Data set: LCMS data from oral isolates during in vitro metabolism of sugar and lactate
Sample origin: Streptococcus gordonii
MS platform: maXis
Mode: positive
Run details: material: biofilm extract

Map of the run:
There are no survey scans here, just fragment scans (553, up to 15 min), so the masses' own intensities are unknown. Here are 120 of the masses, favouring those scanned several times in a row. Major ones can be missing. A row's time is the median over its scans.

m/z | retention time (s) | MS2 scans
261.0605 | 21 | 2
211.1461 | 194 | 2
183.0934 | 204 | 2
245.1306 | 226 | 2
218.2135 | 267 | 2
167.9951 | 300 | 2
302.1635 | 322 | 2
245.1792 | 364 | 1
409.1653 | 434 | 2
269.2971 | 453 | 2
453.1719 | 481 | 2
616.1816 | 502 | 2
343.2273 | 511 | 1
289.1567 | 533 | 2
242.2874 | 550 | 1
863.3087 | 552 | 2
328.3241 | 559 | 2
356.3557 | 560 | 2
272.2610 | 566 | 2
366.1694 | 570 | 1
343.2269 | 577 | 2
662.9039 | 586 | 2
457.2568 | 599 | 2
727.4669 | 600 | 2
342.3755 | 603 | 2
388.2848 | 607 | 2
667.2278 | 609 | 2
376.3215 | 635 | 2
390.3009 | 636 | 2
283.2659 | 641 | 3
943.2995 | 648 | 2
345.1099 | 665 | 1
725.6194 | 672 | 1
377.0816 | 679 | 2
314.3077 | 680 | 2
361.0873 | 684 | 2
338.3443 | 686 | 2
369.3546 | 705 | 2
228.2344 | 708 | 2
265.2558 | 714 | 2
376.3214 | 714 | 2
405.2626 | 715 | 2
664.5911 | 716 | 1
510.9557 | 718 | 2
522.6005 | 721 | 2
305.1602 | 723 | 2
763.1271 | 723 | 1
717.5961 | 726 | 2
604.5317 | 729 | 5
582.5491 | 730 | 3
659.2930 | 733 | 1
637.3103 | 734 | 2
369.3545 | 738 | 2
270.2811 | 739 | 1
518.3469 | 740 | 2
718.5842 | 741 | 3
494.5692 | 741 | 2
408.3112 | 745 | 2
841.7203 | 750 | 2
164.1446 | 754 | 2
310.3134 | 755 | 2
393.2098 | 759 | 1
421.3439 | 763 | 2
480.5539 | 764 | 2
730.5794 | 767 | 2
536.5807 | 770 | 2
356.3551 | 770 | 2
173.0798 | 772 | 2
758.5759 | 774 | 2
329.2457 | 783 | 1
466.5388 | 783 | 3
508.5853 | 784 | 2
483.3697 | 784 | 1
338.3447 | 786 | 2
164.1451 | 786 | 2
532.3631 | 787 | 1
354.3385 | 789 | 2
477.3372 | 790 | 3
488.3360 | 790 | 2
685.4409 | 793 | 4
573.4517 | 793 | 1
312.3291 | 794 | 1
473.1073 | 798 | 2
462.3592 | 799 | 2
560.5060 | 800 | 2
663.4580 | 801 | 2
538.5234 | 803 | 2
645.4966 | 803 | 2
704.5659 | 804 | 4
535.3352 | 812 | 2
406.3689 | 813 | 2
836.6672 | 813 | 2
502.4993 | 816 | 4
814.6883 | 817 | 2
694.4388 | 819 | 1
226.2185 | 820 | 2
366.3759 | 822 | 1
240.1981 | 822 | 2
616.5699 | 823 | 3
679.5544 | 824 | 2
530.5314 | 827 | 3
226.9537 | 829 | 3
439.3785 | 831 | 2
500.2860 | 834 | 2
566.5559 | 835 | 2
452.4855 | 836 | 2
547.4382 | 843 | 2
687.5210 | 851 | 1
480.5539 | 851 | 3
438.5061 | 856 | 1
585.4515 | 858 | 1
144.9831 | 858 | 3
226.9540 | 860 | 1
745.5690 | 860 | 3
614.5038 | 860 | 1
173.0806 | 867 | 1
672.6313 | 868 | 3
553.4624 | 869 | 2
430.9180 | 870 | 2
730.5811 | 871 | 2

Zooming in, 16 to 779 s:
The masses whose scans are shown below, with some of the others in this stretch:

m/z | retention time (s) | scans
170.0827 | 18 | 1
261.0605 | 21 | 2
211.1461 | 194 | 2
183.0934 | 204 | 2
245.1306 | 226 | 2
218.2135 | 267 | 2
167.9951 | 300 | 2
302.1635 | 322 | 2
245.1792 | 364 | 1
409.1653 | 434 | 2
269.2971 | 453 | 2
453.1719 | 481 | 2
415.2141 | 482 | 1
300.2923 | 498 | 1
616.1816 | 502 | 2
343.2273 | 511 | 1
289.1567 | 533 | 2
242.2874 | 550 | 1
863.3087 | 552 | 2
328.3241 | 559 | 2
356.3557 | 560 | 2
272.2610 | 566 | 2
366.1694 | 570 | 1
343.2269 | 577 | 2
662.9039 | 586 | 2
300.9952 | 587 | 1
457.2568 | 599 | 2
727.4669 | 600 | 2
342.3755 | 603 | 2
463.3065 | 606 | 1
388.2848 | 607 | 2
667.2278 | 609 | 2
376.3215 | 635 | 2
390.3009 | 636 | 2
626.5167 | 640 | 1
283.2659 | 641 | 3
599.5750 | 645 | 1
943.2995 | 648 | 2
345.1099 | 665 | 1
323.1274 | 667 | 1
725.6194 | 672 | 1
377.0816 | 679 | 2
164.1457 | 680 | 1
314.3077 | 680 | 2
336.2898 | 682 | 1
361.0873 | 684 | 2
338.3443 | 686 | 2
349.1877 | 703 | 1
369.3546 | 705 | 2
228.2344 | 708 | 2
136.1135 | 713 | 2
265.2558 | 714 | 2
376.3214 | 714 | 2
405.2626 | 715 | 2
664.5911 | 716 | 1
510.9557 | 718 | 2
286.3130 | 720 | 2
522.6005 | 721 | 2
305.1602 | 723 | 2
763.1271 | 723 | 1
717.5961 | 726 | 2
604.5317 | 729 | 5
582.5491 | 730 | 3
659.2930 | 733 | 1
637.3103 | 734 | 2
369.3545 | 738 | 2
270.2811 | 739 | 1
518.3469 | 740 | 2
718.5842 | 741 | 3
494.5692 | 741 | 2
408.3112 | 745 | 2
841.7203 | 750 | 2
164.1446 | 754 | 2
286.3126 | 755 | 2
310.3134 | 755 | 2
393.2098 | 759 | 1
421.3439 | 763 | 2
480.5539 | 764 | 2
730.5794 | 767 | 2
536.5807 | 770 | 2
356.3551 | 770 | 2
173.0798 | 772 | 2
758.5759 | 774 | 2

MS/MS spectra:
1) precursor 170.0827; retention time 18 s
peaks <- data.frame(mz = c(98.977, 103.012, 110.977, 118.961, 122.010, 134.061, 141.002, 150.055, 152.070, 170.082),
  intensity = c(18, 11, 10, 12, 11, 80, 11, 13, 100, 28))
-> Likely formula C8H11NO3 ([M+H]+, ion C8H12NO3+). Estimated probability 0.98.
Possible structures for C8H11NO3 [M+H]+ (probability):
  pyridoxine, Cc1ncc(CO)c(CO)c1O: 32%
  other: 68%
Fragment ions:
  170.082 precursor
  152.070 C8H10NO2+ (loss of H2O)
  134.061 C8H8NO+ (loss of 2 H2O)

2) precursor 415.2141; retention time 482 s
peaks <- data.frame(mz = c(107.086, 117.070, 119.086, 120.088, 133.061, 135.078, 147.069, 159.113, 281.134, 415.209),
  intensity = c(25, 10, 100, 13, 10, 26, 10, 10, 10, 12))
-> Ion formula C24H31O6+; adduct and structure open. Estimated probability 0.93.
Fragment ions:
  415.209 precursor
  281.134 C22H17+
  119.086 C9H11+
  117.070 C9H9+
  107.086 C8H11+

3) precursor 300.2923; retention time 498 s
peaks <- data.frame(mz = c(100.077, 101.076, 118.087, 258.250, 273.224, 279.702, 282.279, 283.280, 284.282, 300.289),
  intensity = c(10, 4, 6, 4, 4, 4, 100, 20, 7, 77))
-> Likely formula C18H37NO2 ([M+H]+, ion C18H38NO2+). Estimated probability 0.97.
Fragment ions:
  300.289 precursor
  282.279 C18H36NO+ (loss of H2O)
  118.087 C5H12NO2+
  100.077 C5H10NO+

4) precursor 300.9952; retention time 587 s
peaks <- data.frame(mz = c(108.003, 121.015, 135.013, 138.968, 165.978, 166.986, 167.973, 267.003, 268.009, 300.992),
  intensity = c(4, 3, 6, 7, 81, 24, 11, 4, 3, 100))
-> Likely formula C14H8N2S3 ([M+H]+, ion C14H9N2S3+). This scan alone may not settle the call. Estimated probability 0.80.
Fragment ions:
  300.992 precursor
  165.978 C7H4NS2+

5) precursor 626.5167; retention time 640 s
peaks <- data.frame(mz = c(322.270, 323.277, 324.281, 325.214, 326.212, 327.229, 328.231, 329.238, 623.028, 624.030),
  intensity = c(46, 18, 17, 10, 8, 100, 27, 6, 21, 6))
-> Tentative composition C40H68NO4+. Another ion of the same compound would help confirm this. Estimated probability 0.56.
Fragment ions:
  327.229 C22H31O2+
  326.212 C21H28NO2+
  325.214 C22H29O2+
  322.270 C20H36NO2+

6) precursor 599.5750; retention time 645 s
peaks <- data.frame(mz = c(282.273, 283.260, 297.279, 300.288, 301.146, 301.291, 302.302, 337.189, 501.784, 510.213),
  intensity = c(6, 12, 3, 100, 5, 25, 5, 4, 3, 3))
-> Ion formula C36H75N2O4+; adduct and structure open. Estimated probability 1.00.
Fragment ions:
  302.302 C18H40NO2+
  300.288 C18H38NO2+
  283.260 C18H35O2+

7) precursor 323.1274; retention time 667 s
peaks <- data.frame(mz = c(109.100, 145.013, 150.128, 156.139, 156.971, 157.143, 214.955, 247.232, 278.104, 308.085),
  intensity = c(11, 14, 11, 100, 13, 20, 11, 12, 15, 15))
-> Losses from the precursor: CH3NO to 278.104. Small ions: 150.128 C10H16N+.

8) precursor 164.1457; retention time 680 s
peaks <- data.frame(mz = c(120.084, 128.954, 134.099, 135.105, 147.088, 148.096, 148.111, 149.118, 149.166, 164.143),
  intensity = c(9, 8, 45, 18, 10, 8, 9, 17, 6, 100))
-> Ion formula C11H18N+; adduct and structure open. This scan alone may not settle the call.

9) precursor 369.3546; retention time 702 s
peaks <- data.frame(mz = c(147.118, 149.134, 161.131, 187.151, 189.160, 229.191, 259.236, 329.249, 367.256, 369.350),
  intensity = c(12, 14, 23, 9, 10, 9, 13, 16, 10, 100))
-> Tentative composition C27H45+. This scan alone may not settle the call.

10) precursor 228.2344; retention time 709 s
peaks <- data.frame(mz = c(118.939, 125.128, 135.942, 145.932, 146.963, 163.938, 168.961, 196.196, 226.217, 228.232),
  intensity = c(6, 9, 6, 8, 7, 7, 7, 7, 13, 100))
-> Tentative composition C14H30NO+. This scan alone may not settle the call.

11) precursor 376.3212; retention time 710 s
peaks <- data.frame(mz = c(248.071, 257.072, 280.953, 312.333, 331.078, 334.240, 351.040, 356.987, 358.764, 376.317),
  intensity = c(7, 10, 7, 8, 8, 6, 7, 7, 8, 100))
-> Tentative composition C24H42NO2+. This scan alone may not settle the call.

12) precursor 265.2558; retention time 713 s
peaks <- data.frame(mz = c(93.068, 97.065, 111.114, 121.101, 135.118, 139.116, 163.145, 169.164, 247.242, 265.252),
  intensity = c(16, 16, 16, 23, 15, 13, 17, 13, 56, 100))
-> Tentative composition C18H33O+. Possibly formed in the source.

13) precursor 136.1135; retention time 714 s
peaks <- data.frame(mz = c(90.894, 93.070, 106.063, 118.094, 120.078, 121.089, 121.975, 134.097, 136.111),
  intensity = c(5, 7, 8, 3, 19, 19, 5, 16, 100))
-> Tentative composition C9H14N+.

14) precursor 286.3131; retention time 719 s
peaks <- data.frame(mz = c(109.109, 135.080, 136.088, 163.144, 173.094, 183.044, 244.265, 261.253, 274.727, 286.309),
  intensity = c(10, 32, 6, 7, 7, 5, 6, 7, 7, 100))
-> Tentative composition C18H40NO+. This scan alone may not settle the call.

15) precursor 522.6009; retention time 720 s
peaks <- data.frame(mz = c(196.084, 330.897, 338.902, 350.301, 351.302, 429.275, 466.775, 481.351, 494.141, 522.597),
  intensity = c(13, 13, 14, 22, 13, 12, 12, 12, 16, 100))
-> Tentative composition C36H76N+. This scan alone may not settle the call. Some main peaks are unassigned, so the spectrum may be mixed.

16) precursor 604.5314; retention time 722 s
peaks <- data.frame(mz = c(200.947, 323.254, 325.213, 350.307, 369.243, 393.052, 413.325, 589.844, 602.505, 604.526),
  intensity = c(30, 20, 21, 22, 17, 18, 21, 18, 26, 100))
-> Ion formula C36H71NNaO4+; adduct and structure open. Another ion of the same compound would help confirm this. Some main peaks are unassigned, so the spectrum may be mixed.

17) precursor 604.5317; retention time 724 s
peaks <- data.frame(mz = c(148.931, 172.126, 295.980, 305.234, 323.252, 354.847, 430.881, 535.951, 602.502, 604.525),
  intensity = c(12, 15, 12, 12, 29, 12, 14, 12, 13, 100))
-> Ion formula C36H71NNaO4+; adduct and structure open. Another ion of the same compound would help confirm this.

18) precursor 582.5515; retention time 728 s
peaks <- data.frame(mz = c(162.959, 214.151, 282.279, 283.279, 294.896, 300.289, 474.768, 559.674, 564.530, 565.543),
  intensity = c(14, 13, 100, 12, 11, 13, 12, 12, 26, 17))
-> Tentatively the lipid Cer 36:1;O3 (C36H71NO4, [M+H]+). Estimated probability 0.64.
Fragment ions:
  564.530 C36H70NO3+ (loss of H2O)
  300.289 C18H38NO2+
  282.279 C18H36NO+

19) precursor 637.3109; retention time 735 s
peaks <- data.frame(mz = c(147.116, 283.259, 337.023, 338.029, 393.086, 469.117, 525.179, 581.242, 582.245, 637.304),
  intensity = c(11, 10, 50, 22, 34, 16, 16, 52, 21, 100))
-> Likely formula C33H50O8P2 ([M+H]+, ion C33H51O8P2+). This scan alone may not settle the call. Estimated probability 0.73.
Possible structures for C33H50O8P2 [M+H]+ (probability):
  CC(C)(C)c1ccc(OP2(=O)OCC3(CO2)COP(=O)(Oc2ccc(C(C)(C)C)cc2C(C)(C)C)OC3)c(C(C)(C)C)c1: 35%
  other: 65%
Fragment ions:
  637.304 precursor
  581.242 C29H43O8P2+ (loss of C4H8)
  525.179 C25H35O8P2+
  469.117 C21H27O8P2+
  393.086 C15H23O8P2+
  147.116 C11H15+

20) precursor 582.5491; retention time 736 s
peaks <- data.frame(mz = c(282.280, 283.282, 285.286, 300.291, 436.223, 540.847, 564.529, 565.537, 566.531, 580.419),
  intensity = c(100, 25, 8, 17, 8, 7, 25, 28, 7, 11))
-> Probably Cer 36:1;O3, C36H71NO4, as [M+H]+. Estimated probability 0.74.
Fragment ions:
  564.529 C36H70NO3+ (loss of H2O)
  300.291 C18H38NO2+
  282.280 C18H36NO+

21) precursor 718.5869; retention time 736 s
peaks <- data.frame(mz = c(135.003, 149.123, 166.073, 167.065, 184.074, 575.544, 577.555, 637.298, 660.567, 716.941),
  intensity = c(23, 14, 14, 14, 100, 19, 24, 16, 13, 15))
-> Tentative composition C39H81N3O6P+. Another ion of the same compound would help confirm this. Estimated probability 0.63.
Fragment ions:
  660.567 C38H79NO5P+ (loss of CH2N2O)

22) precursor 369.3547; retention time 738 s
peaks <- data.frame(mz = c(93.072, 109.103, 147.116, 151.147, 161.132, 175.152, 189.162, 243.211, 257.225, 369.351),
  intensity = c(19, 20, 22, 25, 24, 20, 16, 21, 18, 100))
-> Tentative composition C27H45+. Estimated probability 0.85. Likely class: Steroids and steroid derivatives.
Possible structures (probability):
  Cholesterol, CC(C)CCCC(C)C1CCC2C3CC=C4CC(O)CCC4(C)C3CCC12C as [M+H-H2O]+: 6%
  9,10-seco-5,7,10(19)-cholestatriene, C=C1CCCCC1=CC=C1CCCC2(C)C1CCC2C(C)CCCC(C)C as [M+H]+: 4%
  CC(C)CCCC(C)C1CCC2C3=CC=C4CCCCC4(C)C3CCC21C as [M+H]+: 3%
  other: 87%
Fragment ions:
  369.351 precursor
  257.225 C19H29+
  243.211 C18H27+
  189.162 C14H21+
  161.132 C12H17+
  151.147 C11H19+
  147.116 C11H15+
  109.103 C8H13+

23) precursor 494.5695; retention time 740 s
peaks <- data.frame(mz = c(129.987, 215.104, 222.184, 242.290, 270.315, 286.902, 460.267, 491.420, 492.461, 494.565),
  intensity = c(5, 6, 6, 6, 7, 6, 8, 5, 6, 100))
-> Tentative composition C34H72N+. This scan alone may not settle the call.

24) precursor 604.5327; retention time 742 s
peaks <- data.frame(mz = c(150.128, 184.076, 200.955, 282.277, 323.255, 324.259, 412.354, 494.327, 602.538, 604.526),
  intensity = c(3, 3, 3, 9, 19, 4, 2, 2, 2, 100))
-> Appears at about the same time as scan 20, and together they fit one molecule, C36H71NO4, as [M+H]+ there and [M+Na]+ here. Tentatively the lipid Cer 36:1;O3 (C36H71NO4, [M+Na]+). Another ion of the same compound would help confirm this. Estimated probability 0.60.
Fragment ions:
  604.526 precursor
  282.277 C18H36NO+
  150.128 C10H16N+

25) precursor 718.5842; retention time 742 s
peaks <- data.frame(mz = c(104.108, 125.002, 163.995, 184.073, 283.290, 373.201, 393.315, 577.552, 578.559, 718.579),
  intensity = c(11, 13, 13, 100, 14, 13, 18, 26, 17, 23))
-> Tentative composition C40H81NO7P+. This scan alone may not settle the call. Estimated probability 0.81.
Fragment ions:
  718.579 precursor
  577.552 C38H73O3+
  184.073 C5H15NO4P+
  104.108 C5H14NO+

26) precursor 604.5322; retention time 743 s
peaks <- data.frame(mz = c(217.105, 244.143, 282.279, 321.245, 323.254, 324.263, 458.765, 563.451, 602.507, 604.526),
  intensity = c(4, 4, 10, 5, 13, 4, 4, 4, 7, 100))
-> Elutes with scan 20, and together they fit one molecule, C36H71NO4, as [M+H]+ there and [M+Na]+ here. The ion is then C36H71NNaO4+.

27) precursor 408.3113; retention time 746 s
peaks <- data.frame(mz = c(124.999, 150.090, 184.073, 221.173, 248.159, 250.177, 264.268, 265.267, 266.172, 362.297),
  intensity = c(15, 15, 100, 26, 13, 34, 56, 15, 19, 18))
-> No annotation.

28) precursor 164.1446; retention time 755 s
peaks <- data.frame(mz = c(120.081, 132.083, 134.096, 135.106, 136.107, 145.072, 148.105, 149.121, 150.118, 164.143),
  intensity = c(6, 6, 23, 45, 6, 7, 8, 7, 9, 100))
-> Likely formula C11H17N ([M+H]+, ion C11H18N+). This scan alone may not settle the call. Estimated probability 0.91.
Fragment ions:
  164.143 precursor
  134.096 C9H12N+ (loss of C2H6)
  120.081 C8H10N+ (loss of C3H8)

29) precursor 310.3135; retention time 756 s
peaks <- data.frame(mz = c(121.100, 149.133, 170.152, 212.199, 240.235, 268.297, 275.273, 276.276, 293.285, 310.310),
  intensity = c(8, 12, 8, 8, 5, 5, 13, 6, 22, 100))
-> Probably FA 20:1 amide, C20H39NO, as [M+H]+. Estimated probability 0.74.
Fragment ions:
  310.310 precursor
  293.285 C20H37O+ (loss of NH3)
  275.273 C20H35+ (loss of H2O + NH3)
  268.297 C18H38N+ (loss of C2H2O)
  212.199 C13H26NO+ (loss of C7H14)
  170.152 C10H20NO+
  149.133 C11H17+
  121.100 C9H13+

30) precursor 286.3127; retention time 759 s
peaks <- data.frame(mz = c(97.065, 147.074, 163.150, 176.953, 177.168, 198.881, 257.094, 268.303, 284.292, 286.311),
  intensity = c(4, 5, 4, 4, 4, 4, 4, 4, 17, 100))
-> Tentative composition C18H40NO+. This scan alone may not settle the call.

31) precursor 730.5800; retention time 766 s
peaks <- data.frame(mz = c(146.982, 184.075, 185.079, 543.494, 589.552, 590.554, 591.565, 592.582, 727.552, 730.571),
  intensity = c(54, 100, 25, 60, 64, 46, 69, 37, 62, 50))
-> Tentative composition C41H81NO7P+. Estimated probability 0.57.
Fragment ions:
  730.571 precursor
  589.552 C39H73O3+
  146.982 C4H4O4P+

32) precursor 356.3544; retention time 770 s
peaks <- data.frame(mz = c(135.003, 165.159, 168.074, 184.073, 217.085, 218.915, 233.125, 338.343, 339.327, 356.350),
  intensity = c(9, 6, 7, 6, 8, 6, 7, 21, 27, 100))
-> Ion formula C22H46NO2+; adduct and structure open.

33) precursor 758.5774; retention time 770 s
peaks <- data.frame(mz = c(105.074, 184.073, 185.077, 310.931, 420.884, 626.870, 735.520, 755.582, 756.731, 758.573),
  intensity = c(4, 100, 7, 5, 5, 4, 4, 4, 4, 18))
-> Tentative composition C42H81NO8P+. Estimated probability 0.52.
Fragment ions:
  758.573 precursor
  184.073 C5H15NO4P+

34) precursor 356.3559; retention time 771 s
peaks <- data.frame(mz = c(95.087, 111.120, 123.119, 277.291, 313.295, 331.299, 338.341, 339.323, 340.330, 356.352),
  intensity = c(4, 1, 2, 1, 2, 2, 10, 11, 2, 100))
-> Likely formula C22H45NO2 ([M+H]+, ion C22H46NO2+). Estimated probability 0.96.
Possible structures for C22H45NO2 [M+H]+ (probability):
  Arachidoyl Ethanolamide, CCCCCCCCCCCCCCCCCCCC(=O)NCCO: 21%
  other: 79%
Fragment ions:
  356.352 precursor
  339.323 C22H43O2+ (loss of NH3)
  338.341 C22H44NO+ (loss of H2O)
  277.291 C20H37+

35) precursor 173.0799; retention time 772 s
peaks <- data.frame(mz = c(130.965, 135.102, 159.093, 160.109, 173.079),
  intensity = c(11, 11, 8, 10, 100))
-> Tentative composition C8H13O4+. Possibly formed in the source.

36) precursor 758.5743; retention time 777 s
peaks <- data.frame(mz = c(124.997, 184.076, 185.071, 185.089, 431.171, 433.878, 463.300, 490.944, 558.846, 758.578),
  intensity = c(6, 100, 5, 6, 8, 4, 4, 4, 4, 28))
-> Lipid PC 34:2 (C42H80NO8P, [M+H]+); chains and positions are not fixed. Estimated probability 1.00.
Fragment ions:
  184.076 C12H10NO+

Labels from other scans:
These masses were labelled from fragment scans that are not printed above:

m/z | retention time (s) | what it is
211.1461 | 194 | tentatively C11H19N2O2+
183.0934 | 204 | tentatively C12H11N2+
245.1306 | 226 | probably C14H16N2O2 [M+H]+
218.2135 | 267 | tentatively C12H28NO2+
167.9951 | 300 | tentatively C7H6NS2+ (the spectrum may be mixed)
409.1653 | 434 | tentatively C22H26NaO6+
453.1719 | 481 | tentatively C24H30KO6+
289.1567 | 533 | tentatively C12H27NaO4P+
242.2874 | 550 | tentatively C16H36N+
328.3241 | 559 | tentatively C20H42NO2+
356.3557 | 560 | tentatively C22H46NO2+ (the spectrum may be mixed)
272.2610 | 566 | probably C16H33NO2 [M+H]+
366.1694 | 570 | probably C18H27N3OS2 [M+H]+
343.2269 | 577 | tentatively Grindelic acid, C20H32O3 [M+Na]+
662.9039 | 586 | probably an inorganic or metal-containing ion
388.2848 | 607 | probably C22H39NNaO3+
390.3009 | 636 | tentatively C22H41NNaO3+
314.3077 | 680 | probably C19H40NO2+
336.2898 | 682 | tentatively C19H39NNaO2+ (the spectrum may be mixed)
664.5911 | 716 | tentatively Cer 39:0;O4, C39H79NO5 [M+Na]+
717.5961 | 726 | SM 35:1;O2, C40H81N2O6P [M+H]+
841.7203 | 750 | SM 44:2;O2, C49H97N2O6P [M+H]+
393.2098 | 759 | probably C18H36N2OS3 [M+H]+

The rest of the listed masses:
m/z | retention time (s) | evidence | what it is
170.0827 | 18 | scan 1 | probably C8H11NO3 [M+H]+
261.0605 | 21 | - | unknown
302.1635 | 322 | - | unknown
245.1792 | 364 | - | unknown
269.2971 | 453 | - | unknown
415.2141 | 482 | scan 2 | C24H31O6+
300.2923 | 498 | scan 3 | probably C18H37NO2 [M+H]+
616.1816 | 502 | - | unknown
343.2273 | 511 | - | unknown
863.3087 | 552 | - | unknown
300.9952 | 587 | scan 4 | probably C14H8N2S3 [M+H]+
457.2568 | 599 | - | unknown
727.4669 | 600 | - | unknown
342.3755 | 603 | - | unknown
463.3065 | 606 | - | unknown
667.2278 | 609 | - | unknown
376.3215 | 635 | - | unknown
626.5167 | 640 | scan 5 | tentatively C40H68NO4+
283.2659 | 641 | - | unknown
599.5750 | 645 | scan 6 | C36H75N2O4+
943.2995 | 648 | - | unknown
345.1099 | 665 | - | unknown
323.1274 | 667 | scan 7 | unknown
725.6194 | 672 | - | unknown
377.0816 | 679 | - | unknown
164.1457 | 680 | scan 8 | probably C11H18N+
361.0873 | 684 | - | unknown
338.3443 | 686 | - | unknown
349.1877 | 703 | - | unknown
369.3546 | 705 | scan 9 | tentatively C27H45+
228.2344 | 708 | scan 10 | tentatively C14H30NO+
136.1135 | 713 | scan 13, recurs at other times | tentatively C9H14N+ (perhaps background, or a peak's tail)
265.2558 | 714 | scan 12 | tentatively C18H33O+
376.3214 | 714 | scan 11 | tentatively C24H42NO2+
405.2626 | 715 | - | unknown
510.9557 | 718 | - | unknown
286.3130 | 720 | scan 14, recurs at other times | tentatively C18H40NO+ (perhaps background, or a peak's tail)
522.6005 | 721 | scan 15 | tentatively C36H76N+ (the spectrum may be mixed)
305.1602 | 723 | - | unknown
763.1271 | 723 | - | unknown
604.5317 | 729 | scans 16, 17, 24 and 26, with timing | probably [M+Na]+ of the molecule that gives 582.5491 (likely Cer 36:1;O3)
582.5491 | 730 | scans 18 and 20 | likely Cer 36:1;O3, C36H71NO4 [M+H]+
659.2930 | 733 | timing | probably [M+Na]+ of the molecule that gives 637.3103 (C33H50O8P2)
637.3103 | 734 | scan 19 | probably C33H50O8P2 [M+H]+
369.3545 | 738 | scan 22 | tentatively C27H45+
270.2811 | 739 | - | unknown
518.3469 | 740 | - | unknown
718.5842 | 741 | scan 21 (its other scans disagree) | tentatively C39H81N3O6P+
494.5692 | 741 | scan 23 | tentatively C34H72N+
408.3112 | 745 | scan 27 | unknown
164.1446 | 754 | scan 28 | probably C11H17N [M+H]+
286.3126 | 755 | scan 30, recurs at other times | tentatively C18H40NO+ (perhaps background, or a peak's tail)
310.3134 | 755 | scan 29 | likely FA 20:1 amide, C20H39NO [M+H]+
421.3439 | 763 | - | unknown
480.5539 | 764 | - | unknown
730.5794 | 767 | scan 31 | tentatively C41H81NO7P+
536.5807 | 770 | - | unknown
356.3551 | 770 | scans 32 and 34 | probably C22H45NO2 [M+H]+
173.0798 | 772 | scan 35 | tentatively C8H13O4+
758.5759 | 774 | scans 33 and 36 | PC 34:2, C42H80NO8P [M+H]+

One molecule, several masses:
- At 730 s, 2 masses probably come from one molecule, likely Cer 36:1;O3 (C36H71NO4): 582.5491 [M+H]+ and 604.5317 [M+Na]+.
- At 734 s, 2 masses probably come from one molecule, C33H50O8P2: 637.3103 [M+H]+ and 659.2930 [M+Na]+.